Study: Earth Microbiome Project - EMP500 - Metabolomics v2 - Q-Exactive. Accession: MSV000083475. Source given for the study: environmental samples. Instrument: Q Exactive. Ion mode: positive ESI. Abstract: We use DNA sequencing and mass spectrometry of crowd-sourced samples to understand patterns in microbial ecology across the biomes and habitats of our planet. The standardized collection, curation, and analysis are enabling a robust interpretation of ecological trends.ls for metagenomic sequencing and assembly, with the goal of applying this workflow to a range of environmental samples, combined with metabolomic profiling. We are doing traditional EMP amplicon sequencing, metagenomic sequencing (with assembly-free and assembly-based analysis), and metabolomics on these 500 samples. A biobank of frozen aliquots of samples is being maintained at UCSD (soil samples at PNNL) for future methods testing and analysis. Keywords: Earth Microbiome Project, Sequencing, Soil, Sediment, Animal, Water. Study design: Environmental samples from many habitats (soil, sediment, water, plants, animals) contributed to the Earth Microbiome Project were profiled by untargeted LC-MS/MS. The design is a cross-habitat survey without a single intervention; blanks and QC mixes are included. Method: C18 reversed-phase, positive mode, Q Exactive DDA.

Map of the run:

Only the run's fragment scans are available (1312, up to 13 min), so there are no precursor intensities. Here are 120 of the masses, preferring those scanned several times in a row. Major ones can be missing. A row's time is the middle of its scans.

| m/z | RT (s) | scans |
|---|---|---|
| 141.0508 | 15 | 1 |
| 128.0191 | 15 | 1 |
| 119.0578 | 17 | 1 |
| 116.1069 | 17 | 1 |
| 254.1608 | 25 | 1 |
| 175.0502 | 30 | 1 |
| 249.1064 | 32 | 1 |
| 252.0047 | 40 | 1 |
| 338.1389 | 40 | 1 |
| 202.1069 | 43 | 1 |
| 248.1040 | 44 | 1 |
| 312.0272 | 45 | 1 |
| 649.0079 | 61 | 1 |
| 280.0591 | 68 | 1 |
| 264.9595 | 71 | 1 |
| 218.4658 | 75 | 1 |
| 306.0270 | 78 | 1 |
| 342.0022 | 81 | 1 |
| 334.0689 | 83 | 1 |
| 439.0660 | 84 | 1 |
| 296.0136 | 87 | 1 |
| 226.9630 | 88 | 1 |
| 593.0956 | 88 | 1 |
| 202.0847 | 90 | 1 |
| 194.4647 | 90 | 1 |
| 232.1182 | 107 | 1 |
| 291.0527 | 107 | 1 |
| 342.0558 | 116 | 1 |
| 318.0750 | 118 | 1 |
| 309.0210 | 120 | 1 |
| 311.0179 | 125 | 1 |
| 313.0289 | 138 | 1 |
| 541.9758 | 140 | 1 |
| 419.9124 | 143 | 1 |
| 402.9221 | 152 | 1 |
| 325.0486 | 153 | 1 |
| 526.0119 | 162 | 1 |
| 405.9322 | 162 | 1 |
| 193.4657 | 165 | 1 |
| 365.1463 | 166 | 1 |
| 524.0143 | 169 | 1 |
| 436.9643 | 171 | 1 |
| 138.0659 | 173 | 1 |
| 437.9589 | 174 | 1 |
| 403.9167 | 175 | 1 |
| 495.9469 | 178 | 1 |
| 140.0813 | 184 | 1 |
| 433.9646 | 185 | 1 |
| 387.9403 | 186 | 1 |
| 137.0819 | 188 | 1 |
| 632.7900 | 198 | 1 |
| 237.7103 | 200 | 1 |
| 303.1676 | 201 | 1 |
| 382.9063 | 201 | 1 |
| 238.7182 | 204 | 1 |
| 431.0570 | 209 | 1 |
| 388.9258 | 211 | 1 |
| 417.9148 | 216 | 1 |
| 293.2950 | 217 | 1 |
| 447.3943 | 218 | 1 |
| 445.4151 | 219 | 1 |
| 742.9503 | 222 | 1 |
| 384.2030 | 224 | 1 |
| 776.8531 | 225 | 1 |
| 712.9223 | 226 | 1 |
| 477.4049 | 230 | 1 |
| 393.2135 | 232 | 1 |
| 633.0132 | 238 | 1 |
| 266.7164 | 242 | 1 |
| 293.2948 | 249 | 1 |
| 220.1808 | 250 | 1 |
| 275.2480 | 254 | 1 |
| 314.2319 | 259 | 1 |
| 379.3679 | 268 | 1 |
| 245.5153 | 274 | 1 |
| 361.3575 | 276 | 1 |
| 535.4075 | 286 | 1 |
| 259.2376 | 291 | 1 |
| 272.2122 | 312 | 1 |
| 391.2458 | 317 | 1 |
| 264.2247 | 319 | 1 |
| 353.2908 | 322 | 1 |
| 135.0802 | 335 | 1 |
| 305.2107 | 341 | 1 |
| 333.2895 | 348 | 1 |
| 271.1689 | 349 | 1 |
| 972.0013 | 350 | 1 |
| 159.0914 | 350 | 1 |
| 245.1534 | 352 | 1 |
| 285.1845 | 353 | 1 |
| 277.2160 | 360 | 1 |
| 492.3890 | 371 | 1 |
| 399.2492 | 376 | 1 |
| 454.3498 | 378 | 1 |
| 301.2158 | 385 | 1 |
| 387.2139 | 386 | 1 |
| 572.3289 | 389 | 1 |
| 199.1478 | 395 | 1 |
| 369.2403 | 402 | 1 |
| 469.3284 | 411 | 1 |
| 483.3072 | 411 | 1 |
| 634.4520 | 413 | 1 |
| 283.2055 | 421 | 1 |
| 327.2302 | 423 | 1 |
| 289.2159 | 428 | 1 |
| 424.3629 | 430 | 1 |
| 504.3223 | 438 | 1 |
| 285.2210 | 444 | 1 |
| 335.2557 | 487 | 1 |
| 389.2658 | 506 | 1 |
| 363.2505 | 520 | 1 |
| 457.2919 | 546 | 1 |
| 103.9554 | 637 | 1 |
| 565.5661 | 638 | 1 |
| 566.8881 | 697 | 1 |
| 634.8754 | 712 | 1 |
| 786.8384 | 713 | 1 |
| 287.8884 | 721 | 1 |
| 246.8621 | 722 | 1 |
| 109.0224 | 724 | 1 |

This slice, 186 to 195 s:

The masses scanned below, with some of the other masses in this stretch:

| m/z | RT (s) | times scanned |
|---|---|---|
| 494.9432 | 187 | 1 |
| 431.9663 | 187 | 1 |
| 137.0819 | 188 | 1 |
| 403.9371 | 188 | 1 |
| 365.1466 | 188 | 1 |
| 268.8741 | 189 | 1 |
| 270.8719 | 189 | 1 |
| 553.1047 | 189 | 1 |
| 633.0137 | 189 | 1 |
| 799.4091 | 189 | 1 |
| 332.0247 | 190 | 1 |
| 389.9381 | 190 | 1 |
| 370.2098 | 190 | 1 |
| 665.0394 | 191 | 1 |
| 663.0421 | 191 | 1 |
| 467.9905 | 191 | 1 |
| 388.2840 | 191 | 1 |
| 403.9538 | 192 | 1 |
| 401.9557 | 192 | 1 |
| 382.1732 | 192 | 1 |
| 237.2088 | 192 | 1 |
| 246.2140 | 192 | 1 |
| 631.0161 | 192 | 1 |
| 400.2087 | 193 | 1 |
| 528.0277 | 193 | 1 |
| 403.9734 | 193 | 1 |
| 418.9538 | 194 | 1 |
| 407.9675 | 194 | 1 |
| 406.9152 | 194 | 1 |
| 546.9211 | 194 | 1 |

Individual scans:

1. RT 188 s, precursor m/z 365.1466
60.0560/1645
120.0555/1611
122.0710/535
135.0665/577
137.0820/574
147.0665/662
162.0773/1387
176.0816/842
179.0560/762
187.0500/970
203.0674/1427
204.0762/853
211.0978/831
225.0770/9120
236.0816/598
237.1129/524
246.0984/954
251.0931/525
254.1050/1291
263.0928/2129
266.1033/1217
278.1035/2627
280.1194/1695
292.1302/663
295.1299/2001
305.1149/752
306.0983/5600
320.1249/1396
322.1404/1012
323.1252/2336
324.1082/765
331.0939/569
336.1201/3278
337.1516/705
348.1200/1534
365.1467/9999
Likely formula C17H16N8O2 ([M+H]+, ion C17H17N8O2+).
Fragment ions:
- 120.0555: C6H6N3+
- 122.0710: C6H8N3+
- 135.0665: C6H7N4+
- 137.0820: C6H9N4+
- 147.0665: C7H7N4+
- 162.0773: C7H8N5+
- 176.0816: C9H10N3O+
- 179.0560: C7H7N4O2+
- 187.0500: C10H7N2O2+
- 203.0674: C8H7N6O+
- 204.0762: C10H10N3O2+
- 211.0978: C12H11N4+
- 225.0770: C12H9N4O+
- 236.0816: C14H10N3O+
- 237.1129: C14H13N4+
- 246.0984: C11H12N5O2+
- 251.0931: C14H11N4O+
- 263.0928: C15H11N4O+
- 266.1033: C14H12N5O+ (loss of C3H5N3O)
- 278.1035: C15H12N5O+ (loss of C2H5N3O)
- 280.1194: C15H14N5O+ (loss of C2H3N3O)
- 292.1302: C15H14N7+ (loss of C2H3NO2)
- 295.1299: C15H15N6O+ (loss of C2H2N2O)
- 305.1149: C16H13N6O+ (loss of CH4N2O)
- 306.0983: C16H12N5O2+ (loss of CH5N3)
- 320.1249: C16H14N7O+ (loss of CH3NO)
- 322.1404: C16H16N7O+ (loss of HNCO)
- 323.1252: C16H15N6O2+ (loss of CH2N2)
- 336.1201: C16H14N7O2+ (loss of CH3N)
- 337.1516: C16H17N8O+ (loss of CO)
- 348.1200: C17H14N7O2+ (loss of NH3)
- 365.1467: C17H17N8O2+ (precursor)

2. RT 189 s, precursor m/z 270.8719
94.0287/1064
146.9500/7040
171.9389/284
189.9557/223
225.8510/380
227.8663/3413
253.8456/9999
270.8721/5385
Likely inorganic or metal-containing ion.

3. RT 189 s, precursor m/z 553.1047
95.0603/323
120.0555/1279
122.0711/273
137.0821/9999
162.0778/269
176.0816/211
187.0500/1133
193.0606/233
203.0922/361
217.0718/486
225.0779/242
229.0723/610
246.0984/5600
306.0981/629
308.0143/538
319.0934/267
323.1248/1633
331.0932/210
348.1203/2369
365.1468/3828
Likely formula C22H21BrN10O3 ([M+H]+, ion C22H22BrN10O3+). Class: Pyrroloazepines.
Fragment ions:
- 120.0555: C6H6N3+
- 137.0821: C6H9N4+
- 187.0500: C10H7N2O2+
- 217.0718: C10H9N4O2+
- 229.0723: C11H9N4O2+
- 246.0984: C11H12N5O2+
- 306.0981: C16H12N5O2+
- 308.0143: C11H11BrN5O+
- 323.1248: C16H15N6O2+
- 348.1203: C17H14N7O2+
- 365.1468: C17H17N8O2+

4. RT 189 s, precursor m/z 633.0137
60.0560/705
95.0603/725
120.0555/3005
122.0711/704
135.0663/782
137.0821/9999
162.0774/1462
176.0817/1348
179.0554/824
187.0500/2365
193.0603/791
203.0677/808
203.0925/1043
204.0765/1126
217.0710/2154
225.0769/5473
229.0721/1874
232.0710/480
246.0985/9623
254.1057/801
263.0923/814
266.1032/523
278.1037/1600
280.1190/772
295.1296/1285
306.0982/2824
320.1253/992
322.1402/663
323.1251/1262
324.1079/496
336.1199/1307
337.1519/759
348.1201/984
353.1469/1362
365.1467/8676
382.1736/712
Low-mass fragments fit 162.0774 C7H8N5+, 137.0821 C6H9N4+, 135.0663 C6H7N4+, 122.0711 C6H8N3+, 120.0555 C6H6N3+, 95.0603 C5H7N2+.

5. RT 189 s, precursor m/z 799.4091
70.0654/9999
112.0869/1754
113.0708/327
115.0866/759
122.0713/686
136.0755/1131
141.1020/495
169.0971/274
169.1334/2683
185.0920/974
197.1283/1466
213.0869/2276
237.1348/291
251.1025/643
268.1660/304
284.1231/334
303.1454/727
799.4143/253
Low-mass fragments fit 169.1334 C9H17N2O+, 136.0755 C8H10NO+, 122.0713 C6H8N3+, 115.0866 C5H11N2O+, 112.0869 C5H10N3+, 70.0654 C4H8N+. Often a marker: 70.0654 (proline immonium); isomers are possible.

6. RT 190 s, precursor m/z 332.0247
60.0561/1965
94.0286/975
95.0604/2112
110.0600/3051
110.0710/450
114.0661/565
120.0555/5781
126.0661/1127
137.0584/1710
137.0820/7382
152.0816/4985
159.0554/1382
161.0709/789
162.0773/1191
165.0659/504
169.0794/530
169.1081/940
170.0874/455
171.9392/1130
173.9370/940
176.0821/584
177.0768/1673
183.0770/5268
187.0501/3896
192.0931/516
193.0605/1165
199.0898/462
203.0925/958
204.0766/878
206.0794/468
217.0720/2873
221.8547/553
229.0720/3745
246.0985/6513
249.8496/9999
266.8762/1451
Low-mass fragments fit 126.0661 C5H8N3O+, 120.0555 C6H6N3+, 114.0661 C4H8N3O+, 110.0600 C6H8NO+, 95.0604 C5H7N2+, 94.0286 C5H4NO+.

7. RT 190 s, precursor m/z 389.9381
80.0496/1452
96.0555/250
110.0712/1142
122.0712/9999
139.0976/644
Low-mass fragments fit 139.0976 C6H11N4+, 122.0712 C6H8N3+, 110.0712 C5H8N3+, 80.0496 C5H6N+.

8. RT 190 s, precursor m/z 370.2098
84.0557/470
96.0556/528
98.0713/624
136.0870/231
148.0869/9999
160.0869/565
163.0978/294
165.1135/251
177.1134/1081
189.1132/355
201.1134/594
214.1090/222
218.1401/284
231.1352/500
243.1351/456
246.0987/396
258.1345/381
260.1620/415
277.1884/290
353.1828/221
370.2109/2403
Likely formula C17H23N9O ([M+H]+, ion C17H24N9O+). Class: Carboxylic acids and derivatives.
Fragment ions:
- 84.0557: C3H6N3+
- 96.0556: C4H6N3+
- 98.0713: C4H8N3+
- 148.0869: C8H10N3+
- 160.0869: C9H10N3+
- 201.1134: C11H13N4+
- 231.1352: C11H15N6+
- 243.1351: C12H15N6+
- 260.1620: C12H18N7+
- 370.2109: C17H24N9O+ (precursor)

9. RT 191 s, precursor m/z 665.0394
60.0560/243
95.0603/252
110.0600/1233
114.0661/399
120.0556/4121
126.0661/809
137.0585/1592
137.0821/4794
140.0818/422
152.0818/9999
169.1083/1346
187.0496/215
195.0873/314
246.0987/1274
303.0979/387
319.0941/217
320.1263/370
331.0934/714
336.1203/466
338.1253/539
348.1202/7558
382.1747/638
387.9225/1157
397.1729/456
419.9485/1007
Low-mass fragments fit 169.1083 C7H13N4O+, 152.0818 C7H10N3O+, 137.0821 C6H9N4+, 126.0661 C5H8N3O+, 120.0556 C6H6N3+, 110.0600 C6H8NO+.

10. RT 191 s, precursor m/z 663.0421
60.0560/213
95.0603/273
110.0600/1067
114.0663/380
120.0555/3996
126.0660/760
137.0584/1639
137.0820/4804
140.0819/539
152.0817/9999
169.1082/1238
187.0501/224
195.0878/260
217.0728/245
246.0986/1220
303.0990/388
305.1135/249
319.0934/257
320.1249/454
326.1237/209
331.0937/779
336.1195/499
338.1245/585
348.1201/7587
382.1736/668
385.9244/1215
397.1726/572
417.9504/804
Low-mass fragments fit 169.1082 C7H13N4O+, 152.0817 C7H10N3O+, 140.0819 C6H10N3O+, 137.0820 C6H9N4+, 126.0660 C5H8N3O+, 120.0555 C6H6N3+, 110.0600 C6H8NO+.

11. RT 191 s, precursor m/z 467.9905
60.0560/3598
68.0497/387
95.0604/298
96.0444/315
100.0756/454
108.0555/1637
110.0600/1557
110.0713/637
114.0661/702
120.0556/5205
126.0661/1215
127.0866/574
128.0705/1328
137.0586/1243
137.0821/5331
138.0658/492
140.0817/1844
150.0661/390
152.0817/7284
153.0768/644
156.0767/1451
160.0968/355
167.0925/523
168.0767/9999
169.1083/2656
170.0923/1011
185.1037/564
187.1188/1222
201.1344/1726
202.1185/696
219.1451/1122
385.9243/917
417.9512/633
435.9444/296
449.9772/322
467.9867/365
Low-mass fragments fit 170.0923 C7H12N3O2+, 169.1083 C7H13N4O+, 168.0767 C7H10N3O2+, 167.0925 C7H11N4O+, 156.0767 C6H10N3O2+, 153.0768 C6H9N4O+, 152.0817 C7H10N3O+, 140.0817 C6H10N3O+, 137.0821 C6H9N4+, 128.0705 C6H10NO2+, 127.0866 C6H11N2O+, 126.0661 C5H8N3O+, 120.0556 C6H6N3+, 114.0661 C4H8N3O+, 110.0713 C5H8N3+, 110.0600 C6H8NO+, 108.0555 C5H6N3+.

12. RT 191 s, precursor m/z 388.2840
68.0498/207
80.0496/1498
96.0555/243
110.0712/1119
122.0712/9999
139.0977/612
Low-mass fragments fit 139.0977 C6H11N4+, 122.0712 C6H8N3+, 110.0712 C5H8N3+, 80.0496 C5H6N+.

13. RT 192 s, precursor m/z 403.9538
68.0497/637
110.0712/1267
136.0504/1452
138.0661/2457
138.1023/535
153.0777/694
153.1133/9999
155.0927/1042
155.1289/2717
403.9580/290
Low-mass fragments fit 155.1289 C7H15N4+, 155.0927 C6H11N4O+, 153.1133 C7H13N4+, 138.1023 C7H12N3+, 138.0661 C6H8N3O+, 110.0712 C5H8N3+, 68.0497 C4H6N+.

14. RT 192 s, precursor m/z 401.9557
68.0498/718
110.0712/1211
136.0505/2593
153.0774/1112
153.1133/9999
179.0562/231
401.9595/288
Tentative composition C12H14Br2N5O+.
Candidates for C12H13Br2N5O [M+H]+, with the chance of each:
- 46% Cn1c(C=CCNC(=O)c2cc(Br)c(Br)[nH]2)cnc1N
- 54% not listed
Fragment ions:
- 68.0498: C4H6N+
- 110.0712: C5H8N3+
- 136.0505: C6H6N3O+
- 153.0774: C6H9N4O+
- 153.1133: C7H13N4+
- 401.9595: C12H14Br2N5O+ (precursor)

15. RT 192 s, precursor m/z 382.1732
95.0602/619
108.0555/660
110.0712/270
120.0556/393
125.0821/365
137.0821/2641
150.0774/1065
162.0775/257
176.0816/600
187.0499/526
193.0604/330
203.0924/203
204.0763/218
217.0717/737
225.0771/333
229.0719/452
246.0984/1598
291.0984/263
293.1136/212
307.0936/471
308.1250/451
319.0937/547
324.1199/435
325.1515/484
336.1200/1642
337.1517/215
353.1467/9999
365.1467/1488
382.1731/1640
Elutes with scan 1, and together they fit one molecule, C17H16N8O2, as [M+H]+ there and [M+NH4]+ here. The ion is then C17H20N9O2+.
Fragment ions:
- 95.0602: C5H7N2+
- 108.0555: C5H6N3+
- 137.0821: C6H9N4+
- 150.0774: C6H8N5+
- 176.0816: C9H10N3O+
- 187.0499: C10H7N2O2+
- 217.0717: C10H9N4O2+
- 229.0719: C11H9N4O2+
- 246.0984: C11H12N5O2+
- 307.0936: C15H11N6O2+ (loss of C2H9N3)
- 308.1250: C15H14N7O+ (loss of C2H6N2O)
- 324.1199: C15H14N7O2+ (loss of C2H6N2)
- 325.1515: C15H17N8O+ (loss of C2H3NO)
- 336.1200: C16H14N7O2+ (loss of CH6N2)
- 353.1467: C16H17N8O2+ (loss of CH3N)
- 365.1467: C17H17N8O2+ (loss of NH3)
- 382.1731: C17H20N9O2+ (precursor)

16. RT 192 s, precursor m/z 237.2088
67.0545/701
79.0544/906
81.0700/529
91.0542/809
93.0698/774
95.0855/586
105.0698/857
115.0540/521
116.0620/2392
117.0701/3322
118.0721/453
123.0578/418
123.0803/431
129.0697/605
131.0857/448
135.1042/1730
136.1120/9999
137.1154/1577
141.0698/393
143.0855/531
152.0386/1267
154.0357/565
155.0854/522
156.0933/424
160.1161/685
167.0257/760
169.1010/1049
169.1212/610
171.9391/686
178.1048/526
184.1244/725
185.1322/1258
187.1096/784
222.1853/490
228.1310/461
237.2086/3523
Low-mass fragments fit 136.1120 C9H14N+.

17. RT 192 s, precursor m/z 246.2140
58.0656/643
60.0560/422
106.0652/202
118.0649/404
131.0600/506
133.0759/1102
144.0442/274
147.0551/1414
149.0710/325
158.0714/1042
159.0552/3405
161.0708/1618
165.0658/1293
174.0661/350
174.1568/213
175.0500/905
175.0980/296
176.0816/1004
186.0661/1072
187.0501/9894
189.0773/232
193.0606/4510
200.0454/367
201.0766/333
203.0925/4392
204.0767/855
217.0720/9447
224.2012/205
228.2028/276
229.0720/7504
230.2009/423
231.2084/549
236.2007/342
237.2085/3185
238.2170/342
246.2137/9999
Unassigned.

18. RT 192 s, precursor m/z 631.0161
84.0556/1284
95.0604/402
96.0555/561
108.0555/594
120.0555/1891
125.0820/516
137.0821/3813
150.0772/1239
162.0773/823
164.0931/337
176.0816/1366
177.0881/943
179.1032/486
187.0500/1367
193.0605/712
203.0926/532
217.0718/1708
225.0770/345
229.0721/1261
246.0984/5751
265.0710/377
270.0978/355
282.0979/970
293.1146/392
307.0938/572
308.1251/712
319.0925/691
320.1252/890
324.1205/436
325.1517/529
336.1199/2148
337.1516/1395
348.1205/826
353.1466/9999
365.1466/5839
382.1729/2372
Low-mass fragments fit 162.0773 C7H8N5+, 150.0772 C6H8N5+, 137.0821 C6H9N4+, 125.0820 C5H9N4+, 120.0555 C6H6N3+, 108.0555 C5H6N3+, 96.0555 C4H6N3+, 84.0556 C3H6N3+.

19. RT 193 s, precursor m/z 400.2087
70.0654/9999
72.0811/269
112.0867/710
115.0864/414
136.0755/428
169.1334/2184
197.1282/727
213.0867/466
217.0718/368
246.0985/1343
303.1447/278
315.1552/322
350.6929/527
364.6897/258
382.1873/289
Low-mass fragments fit 169.1334 C9H17N2O+, 112.0867 C5H10N3+, 70.0654 C4H8N+. Often a marker: 70.0654 (proline immonium); isomers are possible. Candidate ion formulas, none certain: C19H34N3O2S2+, score 0.11.

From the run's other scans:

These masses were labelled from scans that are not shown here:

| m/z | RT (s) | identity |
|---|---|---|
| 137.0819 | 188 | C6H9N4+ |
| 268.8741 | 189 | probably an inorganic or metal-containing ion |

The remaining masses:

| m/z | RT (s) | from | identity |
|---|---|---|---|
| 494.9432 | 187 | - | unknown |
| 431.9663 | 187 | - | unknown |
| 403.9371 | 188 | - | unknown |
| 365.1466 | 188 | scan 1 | probably C17H16N8O2 [M+H]+ |
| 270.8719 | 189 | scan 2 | probably an inorganic or metal-containing ion |
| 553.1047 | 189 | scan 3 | probably C22H21BrN10O3 [M+H]+ |
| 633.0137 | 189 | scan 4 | unknown |
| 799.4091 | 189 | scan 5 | unknown |
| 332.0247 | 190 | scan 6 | unknown |
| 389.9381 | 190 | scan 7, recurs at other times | unknown (perhaps background, or a peak's tail) |
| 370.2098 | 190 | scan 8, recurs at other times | probably C17H23N9O [M+H]+ (perhaps background, or a peak's tail) |
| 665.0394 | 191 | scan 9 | unknown |
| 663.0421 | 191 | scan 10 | unknown |
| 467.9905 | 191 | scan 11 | unknown |
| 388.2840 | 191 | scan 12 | unknown |
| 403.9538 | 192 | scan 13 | unknown |
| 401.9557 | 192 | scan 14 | tentatively C12H14Br2N5O+ |
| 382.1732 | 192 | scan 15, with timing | probably [M+NH4]+ of the molecule that gives 365.1466 (C17H16N8O2) |
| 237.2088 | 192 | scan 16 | unknown |
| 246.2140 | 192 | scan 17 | unknown |
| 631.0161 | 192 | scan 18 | unknown |
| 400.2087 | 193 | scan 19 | unknown |
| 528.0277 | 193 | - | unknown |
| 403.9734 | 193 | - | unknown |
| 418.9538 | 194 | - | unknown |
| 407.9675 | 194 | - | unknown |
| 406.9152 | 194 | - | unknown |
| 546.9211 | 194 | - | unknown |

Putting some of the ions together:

- At 188 s, 2 masses probably come from one molecule, C17H16N8O2: 365.1466 [M+H]+ and 382.1732 [M+NH4]+.